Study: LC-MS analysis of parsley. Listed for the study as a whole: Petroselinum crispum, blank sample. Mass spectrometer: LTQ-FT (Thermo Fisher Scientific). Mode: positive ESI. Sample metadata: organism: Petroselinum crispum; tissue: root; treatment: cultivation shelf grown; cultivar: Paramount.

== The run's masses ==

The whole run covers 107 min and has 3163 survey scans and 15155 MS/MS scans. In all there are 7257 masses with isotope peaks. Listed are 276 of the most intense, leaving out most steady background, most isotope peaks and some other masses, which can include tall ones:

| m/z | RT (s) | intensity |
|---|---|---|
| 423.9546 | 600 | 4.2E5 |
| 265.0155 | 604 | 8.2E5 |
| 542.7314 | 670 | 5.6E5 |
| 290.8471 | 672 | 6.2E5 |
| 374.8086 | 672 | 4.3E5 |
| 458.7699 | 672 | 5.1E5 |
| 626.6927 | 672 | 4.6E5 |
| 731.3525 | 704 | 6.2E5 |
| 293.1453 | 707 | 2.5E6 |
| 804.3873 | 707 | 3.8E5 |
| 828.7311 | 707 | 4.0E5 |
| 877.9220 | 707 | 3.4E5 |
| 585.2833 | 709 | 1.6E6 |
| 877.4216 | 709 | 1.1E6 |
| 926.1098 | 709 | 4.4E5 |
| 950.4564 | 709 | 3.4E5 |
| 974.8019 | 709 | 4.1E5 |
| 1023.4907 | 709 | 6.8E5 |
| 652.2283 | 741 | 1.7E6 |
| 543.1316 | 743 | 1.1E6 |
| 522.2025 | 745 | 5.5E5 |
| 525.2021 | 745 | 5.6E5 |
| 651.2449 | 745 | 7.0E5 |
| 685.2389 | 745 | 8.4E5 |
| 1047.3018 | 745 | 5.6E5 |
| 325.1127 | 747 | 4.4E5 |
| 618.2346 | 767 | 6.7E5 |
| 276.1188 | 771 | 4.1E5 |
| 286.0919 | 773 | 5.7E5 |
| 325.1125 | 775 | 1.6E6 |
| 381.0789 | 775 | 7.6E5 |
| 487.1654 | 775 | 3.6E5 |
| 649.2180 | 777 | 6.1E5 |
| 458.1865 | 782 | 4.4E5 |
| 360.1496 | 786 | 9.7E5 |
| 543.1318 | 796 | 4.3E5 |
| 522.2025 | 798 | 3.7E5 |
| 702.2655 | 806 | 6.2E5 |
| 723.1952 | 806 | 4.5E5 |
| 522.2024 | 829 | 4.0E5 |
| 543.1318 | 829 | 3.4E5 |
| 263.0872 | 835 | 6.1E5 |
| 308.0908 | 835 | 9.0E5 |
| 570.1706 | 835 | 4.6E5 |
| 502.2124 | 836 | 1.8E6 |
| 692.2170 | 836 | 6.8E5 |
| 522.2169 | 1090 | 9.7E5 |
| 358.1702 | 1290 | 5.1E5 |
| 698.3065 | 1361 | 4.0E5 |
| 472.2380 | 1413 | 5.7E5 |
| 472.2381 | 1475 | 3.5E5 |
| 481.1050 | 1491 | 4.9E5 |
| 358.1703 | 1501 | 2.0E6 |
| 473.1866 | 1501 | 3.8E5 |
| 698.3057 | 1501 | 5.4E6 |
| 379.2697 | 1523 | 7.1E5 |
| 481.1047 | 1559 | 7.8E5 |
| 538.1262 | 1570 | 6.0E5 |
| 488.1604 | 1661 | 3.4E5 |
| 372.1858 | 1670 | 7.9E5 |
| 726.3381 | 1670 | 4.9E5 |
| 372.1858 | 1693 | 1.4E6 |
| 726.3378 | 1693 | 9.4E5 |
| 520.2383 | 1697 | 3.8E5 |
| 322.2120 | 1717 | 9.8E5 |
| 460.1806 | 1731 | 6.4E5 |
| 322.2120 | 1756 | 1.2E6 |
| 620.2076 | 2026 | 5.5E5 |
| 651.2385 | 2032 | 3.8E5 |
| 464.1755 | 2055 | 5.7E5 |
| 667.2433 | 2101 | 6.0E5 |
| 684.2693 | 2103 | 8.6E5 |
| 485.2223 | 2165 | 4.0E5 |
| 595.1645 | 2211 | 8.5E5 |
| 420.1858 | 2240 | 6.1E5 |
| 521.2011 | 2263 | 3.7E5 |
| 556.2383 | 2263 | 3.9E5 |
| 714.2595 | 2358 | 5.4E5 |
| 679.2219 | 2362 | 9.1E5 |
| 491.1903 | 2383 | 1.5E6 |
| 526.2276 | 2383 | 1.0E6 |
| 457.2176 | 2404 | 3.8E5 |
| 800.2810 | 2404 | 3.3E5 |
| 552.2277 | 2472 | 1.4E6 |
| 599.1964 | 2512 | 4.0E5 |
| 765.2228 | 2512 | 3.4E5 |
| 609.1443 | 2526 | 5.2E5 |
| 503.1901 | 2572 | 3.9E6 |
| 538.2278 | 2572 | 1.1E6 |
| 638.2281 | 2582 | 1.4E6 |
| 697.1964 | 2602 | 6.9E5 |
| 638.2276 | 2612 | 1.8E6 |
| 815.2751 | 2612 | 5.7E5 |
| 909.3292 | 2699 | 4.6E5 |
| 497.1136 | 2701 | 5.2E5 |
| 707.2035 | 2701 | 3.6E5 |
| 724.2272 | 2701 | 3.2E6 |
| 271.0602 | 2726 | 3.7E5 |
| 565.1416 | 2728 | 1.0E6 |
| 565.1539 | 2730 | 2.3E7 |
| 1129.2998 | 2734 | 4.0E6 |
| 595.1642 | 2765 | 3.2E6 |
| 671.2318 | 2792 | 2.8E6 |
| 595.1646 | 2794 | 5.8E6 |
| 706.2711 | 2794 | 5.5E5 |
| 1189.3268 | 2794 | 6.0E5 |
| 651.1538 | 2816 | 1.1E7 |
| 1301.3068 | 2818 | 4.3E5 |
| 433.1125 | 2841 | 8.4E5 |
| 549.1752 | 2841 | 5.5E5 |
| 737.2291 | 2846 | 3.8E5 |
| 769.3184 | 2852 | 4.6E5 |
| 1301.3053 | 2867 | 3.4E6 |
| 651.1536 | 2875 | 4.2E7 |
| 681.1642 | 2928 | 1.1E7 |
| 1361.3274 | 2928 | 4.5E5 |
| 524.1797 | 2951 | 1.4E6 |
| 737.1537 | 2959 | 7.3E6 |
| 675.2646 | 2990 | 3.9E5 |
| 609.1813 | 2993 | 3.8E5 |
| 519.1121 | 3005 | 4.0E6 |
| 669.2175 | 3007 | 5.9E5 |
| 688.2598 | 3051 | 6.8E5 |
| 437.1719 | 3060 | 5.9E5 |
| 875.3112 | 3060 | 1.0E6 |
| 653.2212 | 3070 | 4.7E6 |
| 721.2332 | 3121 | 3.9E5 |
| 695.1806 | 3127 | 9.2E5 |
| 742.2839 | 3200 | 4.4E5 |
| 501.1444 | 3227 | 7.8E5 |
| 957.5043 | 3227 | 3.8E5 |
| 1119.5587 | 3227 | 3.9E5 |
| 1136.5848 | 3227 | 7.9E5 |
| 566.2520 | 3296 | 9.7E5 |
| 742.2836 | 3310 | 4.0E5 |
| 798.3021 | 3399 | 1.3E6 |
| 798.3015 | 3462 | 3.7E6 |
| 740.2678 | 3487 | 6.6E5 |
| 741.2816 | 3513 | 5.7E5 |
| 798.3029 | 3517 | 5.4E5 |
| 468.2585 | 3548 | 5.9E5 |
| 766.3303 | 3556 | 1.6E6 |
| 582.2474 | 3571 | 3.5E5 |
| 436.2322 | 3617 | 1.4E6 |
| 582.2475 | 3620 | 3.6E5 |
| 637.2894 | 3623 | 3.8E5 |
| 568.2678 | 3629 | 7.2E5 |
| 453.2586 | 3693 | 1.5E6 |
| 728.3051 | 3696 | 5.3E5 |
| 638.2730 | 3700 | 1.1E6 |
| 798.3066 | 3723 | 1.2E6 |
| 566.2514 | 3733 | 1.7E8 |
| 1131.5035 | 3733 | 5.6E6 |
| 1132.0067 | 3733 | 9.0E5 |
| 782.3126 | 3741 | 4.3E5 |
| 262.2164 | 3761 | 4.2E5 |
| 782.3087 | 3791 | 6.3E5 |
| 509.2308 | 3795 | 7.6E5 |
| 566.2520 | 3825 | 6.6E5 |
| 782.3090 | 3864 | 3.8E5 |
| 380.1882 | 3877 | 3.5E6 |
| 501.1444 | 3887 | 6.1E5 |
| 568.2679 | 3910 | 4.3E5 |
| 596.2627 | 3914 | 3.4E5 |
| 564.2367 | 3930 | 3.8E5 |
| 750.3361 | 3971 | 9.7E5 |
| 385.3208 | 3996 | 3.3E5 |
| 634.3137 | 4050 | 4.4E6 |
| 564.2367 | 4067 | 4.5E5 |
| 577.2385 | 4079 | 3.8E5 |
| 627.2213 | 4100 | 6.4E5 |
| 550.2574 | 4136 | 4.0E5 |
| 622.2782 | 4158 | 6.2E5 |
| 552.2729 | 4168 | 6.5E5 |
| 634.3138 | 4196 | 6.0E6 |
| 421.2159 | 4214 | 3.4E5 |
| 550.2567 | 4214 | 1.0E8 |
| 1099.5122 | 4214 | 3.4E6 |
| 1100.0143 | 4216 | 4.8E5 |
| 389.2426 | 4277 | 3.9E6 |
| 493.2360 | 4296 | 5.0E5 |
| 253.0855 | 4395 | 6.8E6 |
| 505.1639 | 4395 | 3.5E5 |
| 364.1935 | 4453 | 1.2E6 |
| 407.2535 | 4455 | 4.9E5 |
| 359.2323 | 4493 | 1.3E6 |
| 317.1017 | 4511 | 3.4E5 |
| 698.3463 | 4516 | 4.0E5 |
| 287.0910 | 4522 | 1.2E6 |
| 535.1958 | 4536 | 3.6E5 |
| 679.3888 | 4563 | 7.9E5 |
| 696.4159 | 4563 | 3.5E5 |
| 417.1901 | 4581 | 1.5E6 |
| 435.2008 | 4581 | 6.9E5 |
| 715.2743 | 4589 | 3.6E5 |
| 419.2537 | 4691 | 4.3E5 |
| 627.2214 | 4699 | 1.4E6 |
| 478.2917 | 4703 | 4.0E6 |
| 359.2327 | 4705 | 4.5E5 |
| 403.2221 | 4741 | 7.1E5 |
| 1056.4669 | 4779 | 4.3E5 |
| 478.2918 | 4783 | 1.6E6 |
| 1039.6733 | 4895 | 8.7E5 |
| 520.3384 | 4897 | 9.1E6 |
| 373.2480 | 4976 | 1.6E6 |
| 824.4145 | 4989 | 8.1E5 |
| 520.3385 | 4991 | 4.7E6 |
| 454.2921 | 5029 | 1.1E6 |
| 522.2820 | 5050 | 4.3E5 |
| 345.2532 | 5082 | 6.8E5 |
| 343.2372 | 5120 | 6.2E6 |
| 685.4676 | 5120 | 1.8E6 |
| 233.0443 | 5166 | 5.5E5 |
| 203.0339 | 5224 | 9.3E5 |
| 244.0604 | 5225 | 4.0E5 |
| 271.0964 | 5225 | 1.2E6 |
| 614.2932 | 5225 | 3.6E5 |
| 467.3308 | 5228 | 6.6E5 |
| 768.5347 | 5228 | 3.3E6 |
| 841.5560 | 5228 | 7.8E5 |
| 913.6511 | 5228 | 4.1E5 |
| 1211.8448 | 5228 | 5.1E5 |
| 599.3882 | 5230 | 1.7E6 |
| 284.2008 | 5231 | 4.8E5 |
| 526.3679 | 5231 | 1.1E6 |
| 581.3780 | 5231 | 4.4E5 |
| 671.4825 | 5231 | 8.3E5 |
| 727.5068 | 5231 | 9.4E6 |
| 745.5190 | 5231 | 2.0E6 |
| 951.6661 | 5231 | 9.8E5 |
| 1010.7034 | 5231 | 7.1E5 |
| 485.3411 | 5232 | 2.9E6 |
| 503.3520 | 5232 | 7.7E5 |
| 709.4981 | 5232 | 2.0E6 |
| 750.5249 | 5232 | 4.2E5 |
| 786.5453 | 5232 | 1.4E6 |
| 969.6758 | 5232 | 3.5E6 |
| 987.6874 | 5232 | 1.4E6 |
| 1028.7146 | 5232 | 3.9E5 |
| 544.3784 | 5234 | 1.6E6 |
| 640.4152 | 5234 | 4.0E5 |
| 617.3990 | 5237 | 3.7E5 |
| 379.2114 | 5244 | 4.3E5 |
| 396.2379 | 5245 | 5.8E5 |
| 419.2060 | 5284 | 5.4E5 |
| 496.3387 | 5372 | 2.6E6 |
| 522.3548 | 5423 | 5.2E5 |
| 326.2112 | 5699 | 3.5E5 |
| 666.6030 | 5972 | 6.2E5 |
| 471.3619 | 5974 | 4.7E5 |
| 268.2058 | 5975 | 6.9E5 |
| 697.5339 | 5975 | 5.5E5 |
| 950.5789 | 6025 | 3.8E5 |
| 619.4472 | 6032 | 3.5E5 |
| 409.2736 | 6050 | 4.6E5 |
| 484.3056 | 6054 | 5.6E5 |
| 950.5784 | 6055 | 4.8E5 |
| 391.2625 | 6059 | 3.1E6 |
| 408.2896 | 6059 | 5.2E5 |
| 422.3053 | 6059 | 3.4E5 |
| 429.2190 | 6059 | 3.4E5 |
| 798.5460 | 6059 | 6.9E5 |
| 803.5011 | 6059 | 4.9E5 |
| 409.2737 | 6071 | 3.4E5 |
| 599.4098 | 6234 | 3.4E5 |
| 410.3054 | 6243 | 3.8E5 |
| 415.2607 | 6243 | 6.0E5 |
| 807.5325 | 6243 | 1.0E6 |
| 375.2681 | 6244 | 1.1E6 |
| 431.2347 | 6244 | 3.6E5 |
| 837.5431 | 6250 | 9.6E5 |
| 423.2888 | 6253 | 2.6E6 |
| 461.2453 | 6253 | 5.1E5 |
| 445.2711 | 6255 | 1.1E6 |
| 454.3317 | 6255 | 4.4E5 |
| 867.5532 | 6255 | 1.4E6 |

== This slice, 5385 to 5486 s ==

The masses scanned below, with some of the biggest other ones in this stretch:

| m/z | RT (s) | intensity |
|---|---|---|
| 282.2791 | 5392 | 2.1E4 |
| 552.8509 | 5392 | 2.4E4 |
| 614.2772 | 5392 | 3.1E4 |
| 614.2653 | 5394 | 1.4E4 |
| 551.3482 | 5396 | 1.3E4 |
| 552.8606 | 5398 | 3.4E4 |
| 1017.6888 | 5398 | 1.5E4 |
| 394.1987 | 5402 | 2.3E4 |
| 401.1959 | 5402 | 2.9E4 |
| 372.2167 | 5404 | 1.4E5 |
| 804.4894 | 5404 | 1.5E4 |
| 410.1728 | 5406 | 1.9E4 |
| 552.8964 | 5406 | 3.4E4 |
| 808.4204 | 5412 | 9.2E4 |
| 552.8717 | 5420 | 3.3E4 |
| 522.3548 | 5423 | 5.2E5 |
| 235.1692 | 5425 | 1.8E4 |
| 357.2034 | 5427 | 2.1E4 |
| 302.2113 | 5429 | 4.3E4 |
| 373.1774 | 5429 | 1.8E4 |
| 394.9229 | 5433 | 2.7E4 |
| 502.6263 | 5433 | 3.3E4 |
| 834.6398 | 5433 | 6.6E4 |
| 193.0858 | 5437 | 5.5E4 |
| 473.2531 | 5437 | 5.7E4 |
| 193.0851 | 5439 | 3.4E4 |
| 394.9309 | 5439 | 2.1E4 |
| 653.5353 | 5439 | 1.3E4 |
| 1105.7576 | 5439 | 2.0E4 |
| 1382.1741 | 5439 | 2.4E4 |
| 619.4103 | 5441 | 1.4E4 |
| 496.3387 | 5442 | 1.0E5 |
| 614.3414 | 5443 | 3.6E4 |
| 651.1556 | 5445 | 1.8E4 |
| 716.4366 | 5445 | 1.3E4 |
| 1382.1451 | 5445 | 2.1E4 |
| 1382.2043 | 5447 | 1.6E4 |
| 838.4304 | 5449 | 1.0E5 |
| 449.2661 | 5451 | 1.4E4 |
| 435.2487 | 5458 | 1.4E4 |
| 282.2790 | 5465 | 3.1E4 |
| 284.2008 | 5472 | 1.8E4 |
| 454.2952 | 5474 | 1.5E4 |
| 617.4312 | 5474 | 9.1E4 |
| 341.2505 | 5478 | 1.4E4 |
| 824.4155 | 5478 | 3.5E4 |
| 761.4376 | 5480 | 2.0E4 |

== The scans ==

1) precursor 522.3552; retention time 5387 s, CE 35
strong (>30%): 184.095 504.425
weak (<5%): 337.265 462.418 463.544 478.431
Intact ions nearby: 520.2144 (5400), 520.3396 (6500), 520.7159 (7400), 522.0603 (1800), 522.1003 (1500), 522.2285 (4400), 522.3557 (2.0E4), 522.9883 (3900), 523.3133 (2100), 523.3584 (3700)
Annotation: Ion formula probably C26H53NO7P+. This scan alone may not settle the call.

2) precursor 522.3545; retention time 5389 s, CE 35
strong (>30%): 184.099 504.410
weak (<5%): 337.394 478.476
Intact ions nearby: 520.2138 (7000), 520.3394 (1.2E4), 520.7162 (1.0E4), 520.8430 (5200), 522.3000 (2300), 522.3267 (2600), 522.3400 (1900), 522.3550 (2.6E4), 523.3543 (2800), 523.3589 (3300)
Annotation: Ion formula probably C26H53NO7P+. This scan alone may not settle the call.

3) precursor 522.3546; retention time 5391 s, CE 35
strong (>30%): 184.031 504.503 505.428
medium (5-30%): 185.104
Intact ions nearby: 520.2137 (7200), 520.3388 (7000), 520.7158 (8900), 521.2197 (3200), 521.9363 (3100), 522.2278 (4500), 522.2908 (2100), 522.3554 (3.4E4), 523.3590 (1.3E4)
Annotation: Ion formula probably C26H53NO7P+. This scan alone may not settle the call. (p = 0.73)

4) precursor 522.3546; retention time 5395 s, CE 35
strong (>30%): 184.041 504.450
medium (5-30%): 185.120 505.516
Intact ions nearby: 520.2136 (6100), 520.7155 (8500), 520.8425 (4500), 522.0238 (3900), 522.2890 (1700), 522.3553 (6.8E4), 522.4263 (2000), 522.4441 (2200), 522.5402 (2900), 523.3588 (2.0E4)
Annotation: Ion formula probably C26H53NO7P+. This scan alone may not settle the call.

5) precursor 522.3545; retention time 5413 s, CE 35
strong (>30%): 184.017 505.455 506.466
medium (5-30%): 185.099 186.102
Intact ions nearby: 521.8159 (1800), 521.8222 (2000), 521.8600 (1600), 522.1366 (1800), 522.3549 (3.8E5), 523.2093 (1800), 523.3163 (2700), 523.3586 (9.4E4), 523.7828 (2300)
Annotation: Ion formula probably C26H53NO7P+. This scan alone may not settle the call. Some main peaks are unassigned, so the spectrum may be mixed.

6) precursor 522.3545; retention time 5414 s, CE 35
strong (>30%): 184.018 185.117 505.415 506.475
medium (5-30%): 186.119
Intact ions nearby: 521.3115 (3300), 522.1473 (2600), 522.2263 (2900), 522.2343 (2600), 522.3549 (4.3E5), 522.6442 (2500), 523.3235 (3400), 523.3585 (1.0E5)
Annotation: Ion formula probably C26H53NO7P+. This scan alone may not settle the call. Some main peaks are unassigned, so the spectrum may be mixed.

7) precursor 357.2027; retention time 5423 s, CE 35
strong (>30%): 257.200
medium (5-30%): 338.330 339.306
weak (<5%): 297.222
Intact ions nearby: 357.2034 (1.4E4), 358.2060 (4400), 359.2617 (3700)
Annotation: Ion formula probably C20H30NaO4+. This ion alone may not settle the call. Some main peaks are unassigned, so the spectrum may be mixed.

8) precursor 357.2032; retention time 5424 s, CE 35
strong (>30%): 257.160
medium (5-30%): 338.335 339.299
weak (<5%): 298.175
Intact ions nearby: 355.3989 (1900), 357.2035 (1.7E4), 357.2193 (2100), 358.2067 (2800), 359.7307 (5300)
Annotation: Ion formula probably C20H30NaO4+. This ion alone may not settle the call. Some main peaks are unassigned, so the spectrum may be mixed.

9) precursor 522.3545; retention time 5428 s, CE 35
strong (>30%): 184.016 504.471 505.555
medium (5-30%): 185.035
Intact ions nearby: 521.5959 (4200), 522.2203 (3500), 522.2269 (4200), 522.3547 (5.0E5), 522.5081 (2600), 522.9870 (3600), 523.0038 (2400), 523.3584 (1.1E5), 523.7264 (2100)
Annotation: Ion formula probably C26H53NO7P+. This scan alone may not settle the call. (p = 0.71).
Peak assignments: 184.016 = C7H7NO3P+

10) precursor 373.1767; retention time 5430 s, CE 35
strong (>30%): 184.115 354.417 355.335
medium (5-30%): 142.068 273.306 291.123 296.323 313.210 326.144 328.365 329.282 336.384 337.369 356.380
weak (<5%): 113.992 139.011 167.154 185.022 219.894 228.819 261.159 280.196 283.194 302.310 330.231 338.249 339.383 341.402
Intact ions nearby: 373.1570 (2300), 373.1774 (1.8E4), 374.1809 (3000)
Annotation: Ion formula probably C20H30KO4+. This ion alone may not settle the call. Some main peaks are unassigned, so the spectrum may be mixed.

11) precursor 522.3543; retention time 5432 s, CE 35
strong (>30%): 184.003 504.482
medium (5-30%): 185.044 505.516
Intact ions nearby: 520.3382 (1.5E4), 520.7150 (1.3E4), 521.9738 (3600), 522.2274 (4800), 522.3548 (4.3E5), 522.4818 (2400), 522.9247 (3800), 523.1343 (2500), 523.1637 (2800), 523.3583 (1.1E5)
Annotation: Ion formula probably C26H53NO7P+. This scan alone may not settle the call.

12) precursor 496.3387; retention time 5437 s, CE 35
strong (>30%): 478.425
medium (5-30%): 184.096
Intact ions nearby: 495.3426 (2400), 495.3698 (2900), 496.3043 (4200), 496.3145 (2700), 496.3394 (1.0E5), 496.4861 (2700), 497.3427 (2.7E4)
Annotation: Ion formula probably C24H51NO7P+. This scan alone may not settle the call. Some main peaks are unassigned, so the spectrum may be mixed.

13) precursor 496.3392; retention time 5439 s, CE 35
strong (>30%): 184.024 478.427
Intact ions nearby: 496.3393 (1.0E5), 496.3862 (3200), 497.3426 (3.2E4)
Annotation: Ion formula probably C24H51NO7P+. This scan alone may not settle the call. Some main peaks are unassigned, so the spectrum may be mixed.

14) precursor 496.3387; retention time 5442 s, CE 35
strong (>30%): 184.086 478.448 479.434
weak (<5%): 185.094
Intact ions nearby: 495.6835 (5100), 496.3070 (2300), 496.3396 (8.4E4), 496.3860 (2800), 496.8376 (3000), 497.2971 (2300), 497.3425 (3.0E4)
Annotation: Ion formula probably C24H51NO7P+. This scan alone may not settle the call. Some main peaks are unassigned, so the spectrum may be mixed.

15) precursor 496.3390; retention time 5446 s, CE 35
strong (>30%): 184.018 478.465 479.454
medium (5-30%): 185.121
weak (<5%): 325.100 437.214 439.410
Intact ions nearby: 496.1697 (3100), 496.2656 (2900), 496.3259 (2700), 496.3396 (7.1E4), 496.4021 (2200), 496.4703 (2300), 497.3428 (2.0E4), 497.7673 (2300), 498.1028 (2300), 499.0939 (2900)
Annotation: Ion formula probably C24H51NO7P+. This scan alone may not settle the call. Some main peaks are unassigned, so the spectrum may be mixed.

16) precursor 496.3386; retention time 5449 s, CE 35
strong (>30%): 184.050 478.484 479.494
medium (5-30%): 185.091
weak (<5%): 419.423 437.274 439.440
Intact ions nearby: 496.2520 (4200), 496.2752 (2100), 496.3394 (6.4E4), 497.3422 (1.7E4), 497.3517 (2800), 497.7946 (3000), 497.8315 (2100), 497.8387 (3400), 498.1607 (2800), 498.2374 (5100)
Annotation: Ion formula probably C24H51NO7P+. This scan alone may not settle the call. Some main peaks are unassigned, so the spectrum may be mixed.

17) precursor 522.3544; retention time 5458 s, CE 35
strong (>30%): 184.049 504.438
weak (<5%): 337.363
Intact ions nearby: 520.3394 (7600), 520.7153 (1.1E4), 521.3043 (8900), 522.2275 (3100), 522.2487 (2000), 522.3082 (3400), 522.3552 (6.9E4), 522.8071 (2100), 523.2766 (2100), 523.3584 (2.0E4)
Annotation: Ion formula probably C26H53NO7P+. This scan alone may not settle the call. (p = 0.86)

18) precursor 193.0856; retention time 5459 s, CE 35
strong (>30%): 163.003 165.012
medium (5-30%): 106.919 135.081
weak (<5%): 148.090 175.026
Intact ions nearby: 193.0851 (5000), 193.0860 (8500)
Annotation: Ion formula probably C11H13O3+. The call may need more than this one scan. Some main peaks are unassigned, so the spectrum may be mixed.

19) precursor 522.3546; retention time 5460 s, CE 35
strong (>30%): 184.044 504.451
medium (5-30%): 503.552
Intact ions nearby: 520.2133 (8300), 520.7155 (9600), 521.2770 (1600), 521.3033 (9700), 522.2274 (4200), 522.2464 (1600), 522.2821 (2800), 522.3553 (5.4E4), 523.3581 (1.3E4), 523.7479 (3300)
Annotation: Ion formula probably C26H53NO7P+. (p = 0.64) Likely class: Glycerophospholipids.

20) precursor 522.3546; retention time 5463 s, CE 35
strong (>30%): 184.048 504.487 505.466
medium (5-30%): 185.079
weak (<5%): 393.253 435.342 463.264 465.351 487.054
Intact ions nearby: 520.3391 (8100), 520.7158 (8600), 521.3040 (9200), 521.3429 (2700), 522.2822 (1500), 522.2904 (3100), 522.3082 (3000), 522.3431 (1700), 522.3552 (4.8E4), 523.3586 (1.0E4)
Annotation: Ion formula probably C26H53NO7P+. This scan alone may not settle the call.

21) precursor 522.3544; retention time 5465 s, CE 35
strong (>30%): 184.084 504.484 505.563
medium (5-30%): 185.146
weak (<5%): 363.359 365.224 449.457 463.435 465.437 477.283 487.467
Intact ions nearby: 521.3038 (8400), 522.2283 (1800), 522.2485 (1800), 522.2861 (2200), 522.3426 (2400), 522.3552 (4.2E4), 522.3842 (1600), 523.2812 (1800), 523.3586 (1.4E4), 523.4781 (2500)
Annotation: Ion formula probably C26H53NO7P+. This scan alone may not settle the call.

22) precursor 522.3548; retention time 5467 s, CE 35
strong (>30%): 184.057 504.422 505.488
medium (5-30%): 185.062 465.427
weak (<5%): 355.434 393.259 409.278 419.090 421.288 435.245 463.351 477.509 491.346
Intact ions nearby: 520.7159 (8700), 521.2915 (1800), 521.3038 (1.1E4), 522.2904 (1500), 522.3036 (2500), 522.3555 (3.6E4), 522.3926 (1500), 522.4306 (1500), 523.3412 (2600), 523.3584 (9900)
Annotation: Ion formula probably C26H53NO7P+. This scan alone may not settle the call. Some main peaks are unassigned, so the spectrum may be mixed.

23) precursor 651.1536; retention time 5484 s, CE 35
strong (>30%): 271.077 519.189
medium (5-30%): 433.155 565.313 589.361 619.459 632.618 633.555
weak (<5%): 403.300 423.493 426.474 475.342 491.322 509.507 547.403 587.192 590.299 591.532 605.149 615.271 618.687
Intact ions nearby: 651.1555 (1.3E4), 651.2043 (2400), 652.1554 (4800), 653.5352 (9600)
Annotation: Ion formula probably C27H32NaO17+. This scan alone may not settle the call.

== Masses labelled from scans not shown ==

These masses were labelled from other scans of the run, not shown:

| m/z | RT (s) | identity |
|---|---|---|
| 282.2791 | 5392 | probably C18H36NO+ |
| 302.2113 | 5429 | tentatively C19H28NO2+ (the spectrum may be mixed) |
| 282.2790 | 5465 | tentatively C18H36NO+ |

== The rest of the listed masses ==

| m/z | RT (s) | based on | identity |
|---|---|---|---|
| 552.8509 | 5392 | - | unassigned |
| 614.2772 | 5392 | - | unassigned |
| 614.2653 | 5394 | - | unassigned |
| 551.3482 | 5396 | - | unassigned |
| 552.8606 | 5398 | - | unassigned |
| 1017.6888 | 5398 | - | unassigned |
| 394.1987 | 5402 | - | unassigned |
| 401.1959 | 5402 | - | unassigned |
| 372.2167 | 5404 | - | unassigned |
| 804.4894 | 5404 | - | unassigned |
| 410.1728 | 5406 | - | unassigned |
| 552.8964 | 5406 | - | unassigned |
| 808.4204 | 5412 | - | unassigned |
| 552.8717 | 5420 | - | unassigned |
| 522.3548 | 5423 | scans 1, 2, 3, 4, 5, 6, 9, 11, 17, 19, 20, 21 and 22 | tentatively C26H53NO7P+ |
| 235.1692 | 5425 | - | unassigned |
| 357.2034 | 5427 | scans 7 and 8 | tentatively C20H30NaO4+ (the spectrum may be mixed) |
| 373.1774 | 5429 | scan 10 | tentatively C20H30KO4+ (the spectrum may be mixed) |
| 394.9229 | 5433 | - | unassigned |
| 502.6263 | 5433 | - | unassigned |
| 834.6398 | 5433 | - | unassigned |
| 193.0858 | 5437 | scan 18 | tentatively C11H13O3+ (the spectrum may be mixed) |
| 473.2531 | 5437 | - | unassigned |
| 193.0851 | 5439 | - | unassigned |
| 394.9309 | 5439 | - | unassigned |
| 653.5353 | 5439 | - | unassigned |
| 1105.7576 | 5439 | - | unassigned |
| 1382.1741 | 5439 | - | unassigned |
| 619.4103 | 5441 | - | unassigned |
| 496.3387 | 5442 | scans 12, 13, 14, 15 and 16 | tentatively C24H51NO7P+ (the spectrum may be mixed) |
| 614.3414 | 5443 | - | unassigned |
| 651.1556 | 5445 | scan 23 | tentatively C27H32NaO17+ |
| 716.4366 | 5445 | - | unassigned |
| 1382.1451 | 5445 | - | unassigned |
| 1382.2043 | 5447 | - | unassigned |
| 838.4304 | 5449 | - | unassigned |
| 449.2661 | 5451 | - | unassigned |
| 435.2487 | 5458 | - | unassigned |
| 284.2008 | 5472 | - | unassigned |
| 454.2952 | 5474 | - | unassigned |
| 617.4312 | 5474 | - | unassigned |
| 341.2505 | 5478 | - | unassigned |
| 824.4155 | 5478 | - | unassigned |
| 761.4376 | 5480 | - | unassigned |